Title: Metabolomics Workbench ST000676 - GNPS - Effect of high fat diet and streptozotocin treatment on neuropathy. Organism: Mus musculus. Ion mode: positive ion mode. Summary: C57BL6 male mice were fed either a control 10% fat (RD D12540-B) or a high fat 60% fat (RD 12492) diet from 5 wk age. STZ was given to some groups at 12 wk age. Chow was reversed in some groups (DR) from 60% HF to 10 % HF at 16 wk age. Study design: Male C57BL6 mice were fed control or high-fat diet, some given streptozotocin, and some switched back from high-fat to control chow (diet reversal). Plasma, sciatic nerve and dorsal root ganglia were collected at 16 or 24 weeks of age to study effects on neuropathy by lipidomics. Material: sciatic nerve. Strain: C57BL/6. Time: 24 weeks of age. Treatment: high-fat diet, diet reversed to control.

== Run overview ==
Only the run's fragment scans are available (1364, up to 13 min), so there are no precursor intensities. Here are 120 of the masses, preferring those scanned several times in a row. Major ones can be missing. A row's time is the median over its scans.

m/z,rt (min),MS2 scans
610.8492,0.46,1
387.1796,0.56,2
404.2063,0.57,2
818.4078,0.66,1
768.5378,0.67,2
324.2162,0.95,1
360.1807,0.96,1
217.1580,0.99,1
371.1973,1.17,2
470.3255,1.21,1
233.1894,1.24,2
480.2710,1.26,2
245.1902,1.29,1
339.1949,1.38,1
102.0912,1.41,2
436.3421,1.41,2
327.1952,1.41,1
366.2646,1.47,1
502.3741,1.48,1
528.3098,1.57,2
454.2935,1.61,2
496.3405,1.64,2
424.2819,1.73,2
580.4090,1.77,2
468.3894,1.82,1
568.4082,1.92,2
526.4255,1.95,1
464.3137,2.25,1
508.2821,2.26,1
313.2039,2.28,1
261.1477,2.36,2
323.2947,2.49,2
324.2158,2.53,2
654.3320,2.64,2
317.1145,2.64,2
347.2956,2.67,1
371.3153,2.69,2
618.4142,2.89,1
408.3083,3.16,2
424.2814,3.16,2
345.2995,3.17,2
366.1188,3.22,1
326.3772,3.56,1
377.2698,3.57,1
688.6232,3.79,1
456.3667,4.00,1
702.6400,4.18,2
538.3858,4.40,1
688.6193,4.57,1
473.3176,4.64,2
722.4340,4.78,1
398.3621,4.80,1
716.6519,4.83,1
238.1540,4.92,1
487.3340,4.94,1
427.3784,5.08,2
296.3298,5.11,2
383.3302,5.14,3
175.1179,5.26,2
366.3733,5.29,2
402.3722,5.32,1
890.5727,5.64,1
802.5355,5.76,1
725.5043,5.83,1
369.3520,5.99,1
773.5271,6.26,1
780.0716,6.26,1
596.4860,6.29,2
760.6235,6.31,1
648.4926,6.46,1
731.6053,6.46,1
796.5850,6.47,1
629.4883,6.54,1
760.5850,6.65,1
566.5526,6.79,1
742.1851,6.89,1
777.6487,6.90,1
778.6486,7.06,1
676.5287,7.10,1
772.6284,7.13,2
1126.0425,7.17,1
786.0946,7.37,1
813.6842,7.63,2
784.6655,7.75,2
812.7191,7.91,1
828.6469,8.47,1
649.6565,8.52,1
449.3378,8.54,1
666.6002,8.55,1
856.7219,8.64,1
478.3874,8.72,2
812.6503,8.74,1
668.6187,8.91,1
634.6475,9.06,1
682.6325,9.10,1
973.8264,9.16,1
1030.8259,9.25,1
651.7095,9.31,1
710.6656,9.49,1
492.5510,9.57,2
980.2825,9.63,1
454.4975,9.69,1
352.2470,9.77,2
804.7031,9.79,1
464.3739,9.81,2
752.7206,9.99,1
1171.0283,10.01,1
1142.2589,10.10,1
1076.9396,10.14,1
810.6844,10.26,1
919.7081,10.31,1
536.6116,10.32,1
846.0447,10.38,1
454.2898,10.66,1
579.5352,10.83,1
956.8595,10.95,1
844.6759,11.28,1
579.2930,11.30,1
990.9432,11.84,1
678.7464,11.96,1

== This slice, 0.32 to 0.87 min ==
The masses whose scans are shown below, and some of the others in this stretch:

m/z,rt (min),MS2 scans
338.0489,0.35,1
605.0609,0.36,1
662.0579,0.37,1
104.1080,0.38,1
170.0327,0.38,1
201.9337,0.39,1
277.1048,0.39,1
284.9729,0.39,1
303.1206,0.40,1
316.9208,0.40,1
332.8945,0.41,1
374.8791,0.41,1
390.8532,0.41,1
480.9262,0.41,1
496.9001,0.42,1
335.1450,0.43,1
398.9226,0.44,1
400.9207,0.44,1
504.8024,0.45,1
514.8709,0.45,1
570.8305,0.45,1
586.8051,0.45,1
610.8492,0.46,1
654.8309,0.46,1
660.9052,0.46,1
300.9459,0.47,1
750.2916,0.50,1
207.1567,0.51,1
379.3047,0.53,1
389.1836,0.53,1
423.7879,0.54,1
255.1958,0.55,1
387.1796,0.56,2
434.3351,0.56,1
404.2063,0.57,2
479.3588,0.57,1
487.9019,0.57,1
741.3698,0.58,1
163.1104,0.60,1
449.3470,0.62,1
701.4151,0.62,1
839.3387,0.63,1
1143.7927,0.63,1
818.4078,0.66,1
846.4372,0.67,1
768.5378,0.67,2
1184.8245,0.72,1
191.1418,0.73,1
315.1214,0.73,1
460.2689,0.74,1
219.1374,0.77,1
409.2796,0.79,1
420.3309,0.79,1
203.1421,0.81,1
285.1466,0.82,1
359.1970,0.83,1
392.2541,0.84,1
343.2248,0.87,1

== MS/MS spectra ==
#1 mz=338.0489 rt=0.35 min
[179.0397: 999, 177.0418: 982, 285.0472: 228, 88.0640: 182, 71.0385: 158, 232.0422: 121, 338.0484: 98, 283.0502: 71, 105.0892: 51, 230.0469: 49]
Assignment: Likely inorganic or metal-containing ion. A better scan would help confirm this.

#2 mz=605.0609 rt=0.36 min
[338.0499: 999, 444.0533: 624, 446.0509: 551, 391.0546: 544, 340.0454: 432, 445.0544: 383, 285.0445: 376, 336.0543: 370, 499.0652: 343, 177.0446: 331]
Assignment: Likely inorganic or metal-containing ion. A better scan would help confirm this.

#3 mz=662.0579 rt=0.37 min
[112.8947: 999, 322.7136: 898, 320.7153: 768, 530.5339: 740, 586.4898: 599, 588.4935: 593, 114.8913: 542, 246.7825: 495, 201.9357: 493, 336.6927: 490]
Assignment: Likely inorganic or metal-containing ion.

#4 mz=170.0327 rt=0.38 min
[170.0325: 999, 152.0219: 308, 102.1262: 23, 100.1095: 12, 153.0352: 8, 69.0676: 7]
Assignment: [M+K]+ of C4H9N3O2, probably Creatine, CN(CC(=O)O)C(=N)N. Another ion of the same compound would help confirm this.
Assigned peaks:
- 170.0325: C4H9KN3O2+ precursor
- 152.0219: C4H7KN3O+ (loss of H2O)

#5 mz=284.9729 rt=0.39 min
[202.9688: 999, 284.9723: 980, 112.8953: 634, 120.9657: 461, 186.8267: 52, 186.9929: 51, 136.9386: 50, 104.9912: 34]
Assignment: Likely inorganic or metal-containing ion.

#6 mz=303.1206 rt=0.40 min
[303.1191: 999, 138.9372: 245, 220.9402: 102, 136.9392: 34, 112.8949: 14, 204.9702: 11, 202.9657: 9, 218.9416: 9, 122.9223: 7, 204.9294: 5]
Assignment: Tentative composition C15H20NaO5+. Another ion of the same compound would help confirm this.

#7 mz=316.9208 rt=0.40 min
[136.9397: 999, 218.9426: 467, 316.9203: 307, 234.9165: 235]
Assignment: Probably not a sample metabolite as such: salt cluster ion, C4H9O8PNaK2+.

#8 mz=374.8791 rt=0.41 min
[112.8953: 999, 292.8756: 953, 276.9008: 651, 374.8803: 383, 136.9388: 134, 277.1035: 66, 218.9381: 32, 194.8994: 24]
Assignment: Likely inorganic or metal-containing ion.

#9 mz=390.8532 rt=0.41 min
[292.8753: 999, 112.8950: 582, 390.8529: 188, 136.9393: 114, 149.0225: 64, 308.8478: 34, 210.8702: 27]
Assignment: Likely inorganic or metal-containing ion.

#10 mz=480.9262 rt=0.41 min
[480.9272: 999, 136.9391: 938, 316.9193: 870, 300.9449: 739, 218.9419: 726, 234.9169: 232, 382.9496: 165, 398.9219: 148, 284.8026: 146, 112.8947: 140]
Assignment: Likely inorganic or metal-containing ion.

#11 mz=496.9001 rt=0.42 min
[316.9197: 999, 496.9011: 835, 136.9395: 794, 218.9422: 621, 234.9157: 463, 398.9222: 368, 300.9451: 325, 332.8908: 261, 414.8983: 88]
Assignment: Likely inorganic or metal-containing ion.

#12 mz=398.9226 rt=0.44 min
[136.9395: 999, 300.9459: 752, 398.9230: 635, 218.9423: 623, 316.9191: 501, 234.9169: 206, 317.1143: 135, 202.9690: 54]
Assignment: Likely inorganic or metal-containing ion.

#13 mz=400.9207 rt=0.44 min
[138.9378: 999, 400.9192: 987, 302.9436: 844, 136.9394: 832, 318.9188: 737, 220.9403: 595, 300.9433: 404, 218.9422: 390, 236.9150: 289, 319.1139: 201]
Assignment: Likely inorganic or metal-containing ion.

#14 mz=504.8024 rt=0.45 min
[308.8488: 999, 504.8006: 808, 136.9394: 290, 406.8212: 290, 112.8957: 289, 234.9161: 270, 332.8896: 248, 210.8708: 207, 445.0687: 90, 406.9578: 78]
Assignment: Likely inorganic or metal-containing ion.

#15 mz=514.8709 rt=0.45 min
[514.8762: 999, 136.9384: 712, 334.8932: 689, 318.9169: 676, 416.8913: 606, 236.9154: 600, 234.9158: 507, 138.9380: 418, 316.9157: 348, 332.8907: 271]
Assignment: Likely inorganic or metal-containing ion.

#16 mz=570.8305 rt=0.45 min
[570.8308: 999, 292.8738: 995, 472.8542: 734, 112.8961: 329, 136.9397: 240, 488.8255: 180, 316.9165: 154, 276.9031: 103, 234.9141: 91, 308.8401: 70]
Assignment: Likely inorganic or metal-containing ion.

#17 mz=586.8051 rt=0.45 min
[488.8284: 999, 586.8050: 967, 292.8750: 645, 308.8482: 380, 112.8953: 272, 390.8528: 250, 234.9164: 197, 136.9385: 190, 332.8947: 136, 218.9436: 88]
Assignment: Likely inorganic or metal-containing ion.

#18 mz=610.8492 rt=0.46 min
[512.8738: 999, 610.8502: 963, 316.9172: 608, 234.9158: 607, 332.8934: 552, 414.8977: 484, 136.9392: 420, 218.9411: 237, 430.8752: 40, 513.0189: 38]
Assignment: Likely inorganic or metal-containing ion.

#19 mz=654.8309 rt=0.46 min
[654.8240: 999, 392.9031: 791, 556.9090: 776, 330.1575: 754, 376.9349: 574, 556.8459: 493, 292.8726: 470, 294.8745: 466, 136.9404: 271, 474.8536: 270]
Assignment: Likely inorganic or metal-containing ion.

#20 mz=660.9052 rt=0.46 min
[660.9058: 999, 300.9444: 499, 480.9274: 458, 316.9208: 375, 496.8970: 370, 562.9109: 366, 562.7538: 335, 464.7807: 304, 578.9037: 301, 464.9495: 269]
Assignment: Likely inorganic or metal-containing ion. A better scan would help confirm this.

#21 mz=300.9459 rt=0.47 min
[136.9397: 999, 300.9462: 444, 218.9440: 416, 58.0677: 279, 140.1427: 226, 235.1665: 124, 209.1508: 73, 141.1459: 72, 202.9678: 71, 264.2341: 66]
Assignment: Probably not a sample metabolite as such: salt cluster ion, C4H9O8PNa2K+.

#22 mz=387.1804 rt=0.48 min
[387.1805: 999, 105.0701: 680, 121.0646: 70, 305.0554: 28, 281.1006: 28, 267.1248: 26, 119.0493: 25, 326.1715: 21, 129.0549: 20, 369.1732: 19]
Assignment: [M+H]+ of C22H26O6; best candidate, uncertain: Cc1ccc(C2OC3COC(c4ccc(C)cc4)OC3C(C(O)CO)O2)cc1.
Assigned peaks:
- 387.1805: C22H27O6+ precursor
- 281.1006: C14H17O6+
- 121.0646: C8H9O+
- 105.0701: C8H9+
Structure candidates for C22H26O6 [M+H]+, most likely first:
- Cc1ccc(C2OC3COC(c4ccc(C)cc4)OC3C(C(O)CO)O2)cc1: 0.56
- Cc1ccccc1C1(C)OC2COC(c3ccccc3)OC2C(C(O)CO)O1: 0.04
- Cc1ccc(C2OCC(C3OC(c4ccc(C)cc4)OC3C(O)CO)O2)cc1: 0.04
- Cc1cccc(C2OC3COC(c4cccc(C)c4)OC3C(C(O)CO)O2)c1: 0.03
- none of these: 0.33

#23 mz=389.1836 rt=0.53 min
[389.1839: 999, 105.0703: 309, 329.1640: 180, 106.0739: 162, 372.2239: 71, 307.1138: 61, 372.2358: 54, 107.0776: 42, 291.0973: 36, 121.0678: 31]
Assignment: Low-mass fragments fit 105.0703 C8H9+.

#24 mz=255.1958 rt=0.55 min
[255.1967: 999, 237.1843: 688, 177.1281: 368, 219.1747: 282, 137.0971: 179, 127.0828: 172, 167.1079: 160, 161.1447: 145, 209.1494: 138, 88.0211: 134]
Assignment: Ion formula C15H27O3+; adduct and structure open.

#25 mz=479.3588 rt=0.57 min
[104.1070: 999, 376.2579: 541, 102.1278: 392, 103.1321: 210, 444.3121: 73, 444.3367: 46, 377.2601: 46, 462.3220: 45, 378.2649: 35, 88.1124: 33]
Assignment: Low-mass fragments fit 104.1070 C5H14NO+, 102.1278 C6H16N+. Commonly read as 104.1070 (choline), though other structures fit.

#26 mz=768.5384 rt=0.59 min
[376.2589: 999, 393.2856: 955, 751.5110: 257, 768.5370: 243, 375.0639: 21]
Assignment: [2M+NH4]+ of C21H33N3O3; best candidate, uncertain: CC(C)(C)C(=O)Nc1cc(NC(=O)C(C)(C)C)cc(NC(=O)C(C)(C)C)c1. Another ion of the same compound would help confirm this.
Assigned peaks:
- 768.5370: C42H70N7O6+ precursor
- 751.5110: C42H67N6O6+ (loss of NH3)
- 393.2856: C21H37N4O3+
- 376.2589: C21H34N3O3+

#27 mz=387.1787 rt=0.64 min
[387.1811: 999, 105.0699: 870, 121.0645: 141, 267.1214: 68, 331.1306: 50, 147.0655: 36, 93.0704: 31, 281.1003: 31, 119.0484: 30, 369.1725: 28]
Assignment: Likely formula C22H26O6 ([M+H]+, ion C22H27O6+).
Assigned peaks:
- 387.1811: C22H27O6+ precursor
- 267.1214: C14H19O5+
- 147.0655: C6H11O4+
- 121.0645: C8H9O+
- 105.0699: C8H9+
Structure candidates for C22H26O6 [M+H]+, most likely first:
- Cc1ccc(C2OC3COC(c4ccc(C)cc4)OC3C(C(O)CO)O2)cc1: 0.51
- Cc1ccc(C2OCC(C(O)C(O)C3COC(c4ccc(C)cc4)O3)O2)cc1: 0.05
- none of these: 0.44

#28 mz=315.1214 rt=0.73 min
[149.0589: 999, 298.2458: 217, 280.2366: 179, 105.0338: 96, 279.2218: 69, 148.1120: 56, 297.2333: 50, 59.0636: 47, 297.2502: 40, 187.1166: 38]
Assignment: [M+H]+ of C18H18O5; best candidate, uncertain: Diethylene glycol dibenzoate, O=C(OCCOCCOC(=O)c1ccccc1)c1ccccc1. A better scan would help confirm this.
Assigned peaks:
- 149.0589: C9H9O2+
- 105.0338: C7H5O+
Structure candidates for C18H18O5 [M+H]+, most likely first:
- Diethylene glycol dibenzoate, O=C(OCCOCCOC(=O)c1ccccc1)c1ccccc1: 0.53
- none of these: 0.47

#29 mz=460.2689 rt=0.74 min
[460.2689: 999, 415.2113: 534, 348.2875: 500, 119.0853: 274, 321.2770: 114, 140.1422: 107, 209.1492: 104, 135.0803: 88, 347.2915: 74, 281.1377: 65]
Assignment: Neutral losses: C2H7N to 415.2113. Low-mass fragments fit 140.1422 C9H18N+, 119.0853 C9H11+.

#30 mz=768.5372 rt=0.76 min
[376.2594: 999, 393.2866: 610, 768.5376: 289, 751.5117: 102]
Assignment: Tentative composition C42H70N7O6+. Another ion of the same compound would help confirm this.
Assigned peaks:
- 768.5376: C42H70N7O6+ precursor
- 751.5117: C42H67N6O6+ (loss of NH3)
- 376.2594: C21H34N3O3+

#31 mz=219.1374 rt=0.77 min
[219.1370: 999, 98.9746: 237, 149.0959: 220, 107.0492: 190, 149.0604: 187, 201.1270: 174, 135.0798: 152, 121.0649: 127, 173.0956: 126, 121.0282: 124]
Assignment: Ion formula C14H19O2+; adduct and structure open.
Assigned peaks:
- 219.1370: C14H19O2+ precursor
- 201.1270: C14H17O+ (loss of H2O)
- 173.0956: C12H13O+ (loss of C2H6O)
- 149.0959: C10H13O+ (loss of C4H6O)
- 149.0604: C9H9O2+ (loss of C5H10)
- 135.0798: C9H11O+ (loss of C5H8O)
- 121.0649: C8H9O+ (loss of C6H10O)
- 121.0282: C7H5O2+ (loss of C7H14)
- 107.0492: C7H7O+

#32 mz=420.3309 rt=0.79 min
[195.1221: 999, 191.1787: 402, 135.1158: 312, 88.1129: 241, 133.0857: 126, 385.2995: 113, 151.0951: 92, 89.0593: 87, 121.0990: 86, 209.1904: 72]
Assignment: Tentative formulas, best first: C22H46NO6+, score 0.64. If C22H46NO6+: peaks explained: 209.1904 C14H25O+, 195.1221 C8H19O5+, 191.1787 C14H23+, 135.1158 C10H15+.

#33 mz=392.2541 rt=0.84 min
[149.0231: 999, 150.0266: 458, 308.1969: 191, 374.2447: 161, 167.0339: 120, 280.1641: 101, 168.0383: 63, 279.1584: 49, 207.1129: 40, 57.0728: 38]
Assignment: Likely formula C21H33N3O4 ([M+H]+, ion C21H34N3O4+).
Assigned peaks:
- 374.2447: C21H32N3O3+ (loss of H2O)
- 308.1969: C16H26N3O3+ (loss of C5H8O)
- 280.1641: C14H22N3O3+
- 279.1584: C16H23O4+
- 167.0339: C8H7O4+
- 149.0231: C8H5O3+
Structure candidates for C21H33N3O4 [M+H]+, most likely first:
- CC(C)(C)C(=O)Nc1cc(NC(=O)C(C)(C)C)c(O)c(NC(=O)C(C)(C)C)c1 (in silico): 0.19
- none of these: 0.81

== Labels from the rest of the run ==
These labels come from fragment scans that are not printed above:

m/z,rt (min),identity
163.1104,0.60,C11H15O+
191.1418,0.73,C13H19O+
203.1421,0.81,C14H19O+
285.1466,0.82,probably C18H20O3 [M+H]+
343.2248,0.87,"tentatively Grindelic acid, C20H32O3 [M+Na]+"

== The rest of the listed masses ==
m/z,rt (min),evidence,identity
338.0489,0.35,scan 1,probably an inorganic or metal-containing ion
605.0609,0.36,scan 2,probably an inorganic or metal-containing ion
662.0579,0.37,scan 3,probably an inorganic or metal-containing ion
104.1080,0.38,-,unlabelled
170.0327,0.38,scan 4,"likely Creatine, C4H9N3O2 [M+K]+"
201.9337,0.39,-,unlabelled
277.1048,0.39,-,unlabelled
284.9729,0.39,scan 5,probably an inorganic or metal-containing ion
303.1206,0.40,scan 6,tentatively C15H20NaO5+
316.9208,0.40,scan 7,probably a salt cluster ion
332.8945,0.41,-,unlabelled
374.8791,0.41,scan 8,probably an inorganic or metal-containing ion
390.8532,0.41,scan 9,probably an inorganic or metal-containing ion
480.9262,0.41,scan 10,probably an inorganic or metal-containing ion
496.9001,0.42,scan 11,probably an inorganic or metal-containing ion
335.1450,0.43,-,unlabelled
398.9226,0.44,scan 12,probably an inorganic or metal-containing ion
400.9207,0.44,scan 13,probably an inorganic or metal-containing ion
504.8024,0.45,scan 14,probably an inorganic or metal-containing ion
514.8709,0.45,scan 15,probably an inorganic or metal-containing ion
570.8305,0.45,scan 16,probably an inorganic or metal-containing ion
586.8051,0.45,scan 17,probably an inorganic or metal-containing ion
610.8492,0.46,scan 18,probably an inorganic or metal-containing ion
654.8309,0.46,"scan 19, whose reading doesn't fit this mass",unlabelled
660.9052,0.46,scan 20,probably an inorganic or metal-containing ion
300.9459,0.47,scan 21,probably a salt cluster ion
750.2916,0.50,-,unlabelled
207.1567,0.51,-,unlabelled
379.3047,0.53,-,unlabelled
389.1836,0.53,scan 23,unlabelled
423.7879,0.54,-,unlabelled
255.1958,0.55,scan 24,probably C15H27O3+
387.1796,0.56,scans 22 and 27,"tentatively Cc1ccc(C2OC3COC(c4ccc(C)cc4)OC3C(C(O)CO)O2)cc1, C22H26O6 [M+H]+"
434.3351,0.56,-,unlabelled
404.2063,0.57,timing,probably [M+NH4]+ of the molecule that gives 387.1796 (C22H26O6)
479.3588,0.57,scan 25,unlabelled
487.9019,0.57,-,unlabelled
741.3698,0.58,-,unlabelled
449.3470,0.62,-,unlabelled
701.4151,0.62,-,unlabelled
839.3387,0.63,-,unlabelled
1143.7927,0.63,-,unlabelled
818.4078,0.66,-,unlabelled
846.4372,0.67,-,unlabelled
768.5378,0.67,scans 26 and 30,"tentatively CC(C)(C)C(=O)Nc1cc(NC(=O)C(C)(C)C)cc(NC(=O)C(C)(C)C)c1, C21H33N3O3 [2M+NH4]+, usually a lab contaminant"
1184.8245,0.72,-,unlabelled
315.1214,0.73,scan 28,"tentatively Diethylene glycol dibenzoate, C18H18O5 [M+H]+, usually a lab contaminant"
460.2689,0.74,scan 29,unlabelled
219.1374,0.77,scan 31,C14H19O2+
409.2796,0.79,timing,probably [M+NH4]+ of the molecule that gives 392.2541 (C21H33N3O4)
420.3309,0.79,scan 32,unlabelled
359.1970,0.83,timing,probably [M+K]+ of the molecule that gives 343.2248 (tentatively Grindelic acid)
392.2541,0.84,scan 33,probably C21H33N3O4 [M+H]+

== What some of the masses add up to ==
- At 0.56 min, 2 masses probably come from one molecule, tentatively Cc1ccc(C2OC3COC(c4ccc(C)cc4)OC3C(C(O)CO)O2)cc1 (C22H26O6): 387.1796 [M+H]+ and 404.2063 [M+NH4]+.
- At 0.84 min, 2 masses probably come from one molecule, C21H33N3O4: 392.2541 [M+H]+ and 409.2796 [M+NH4]+.
- At 0.87 min, 2 masses probably come from one molecule, tentatively Grindelic acid (C20H32O3): 343.2248 [M+Na]+ and 359.1970 [M+K]+.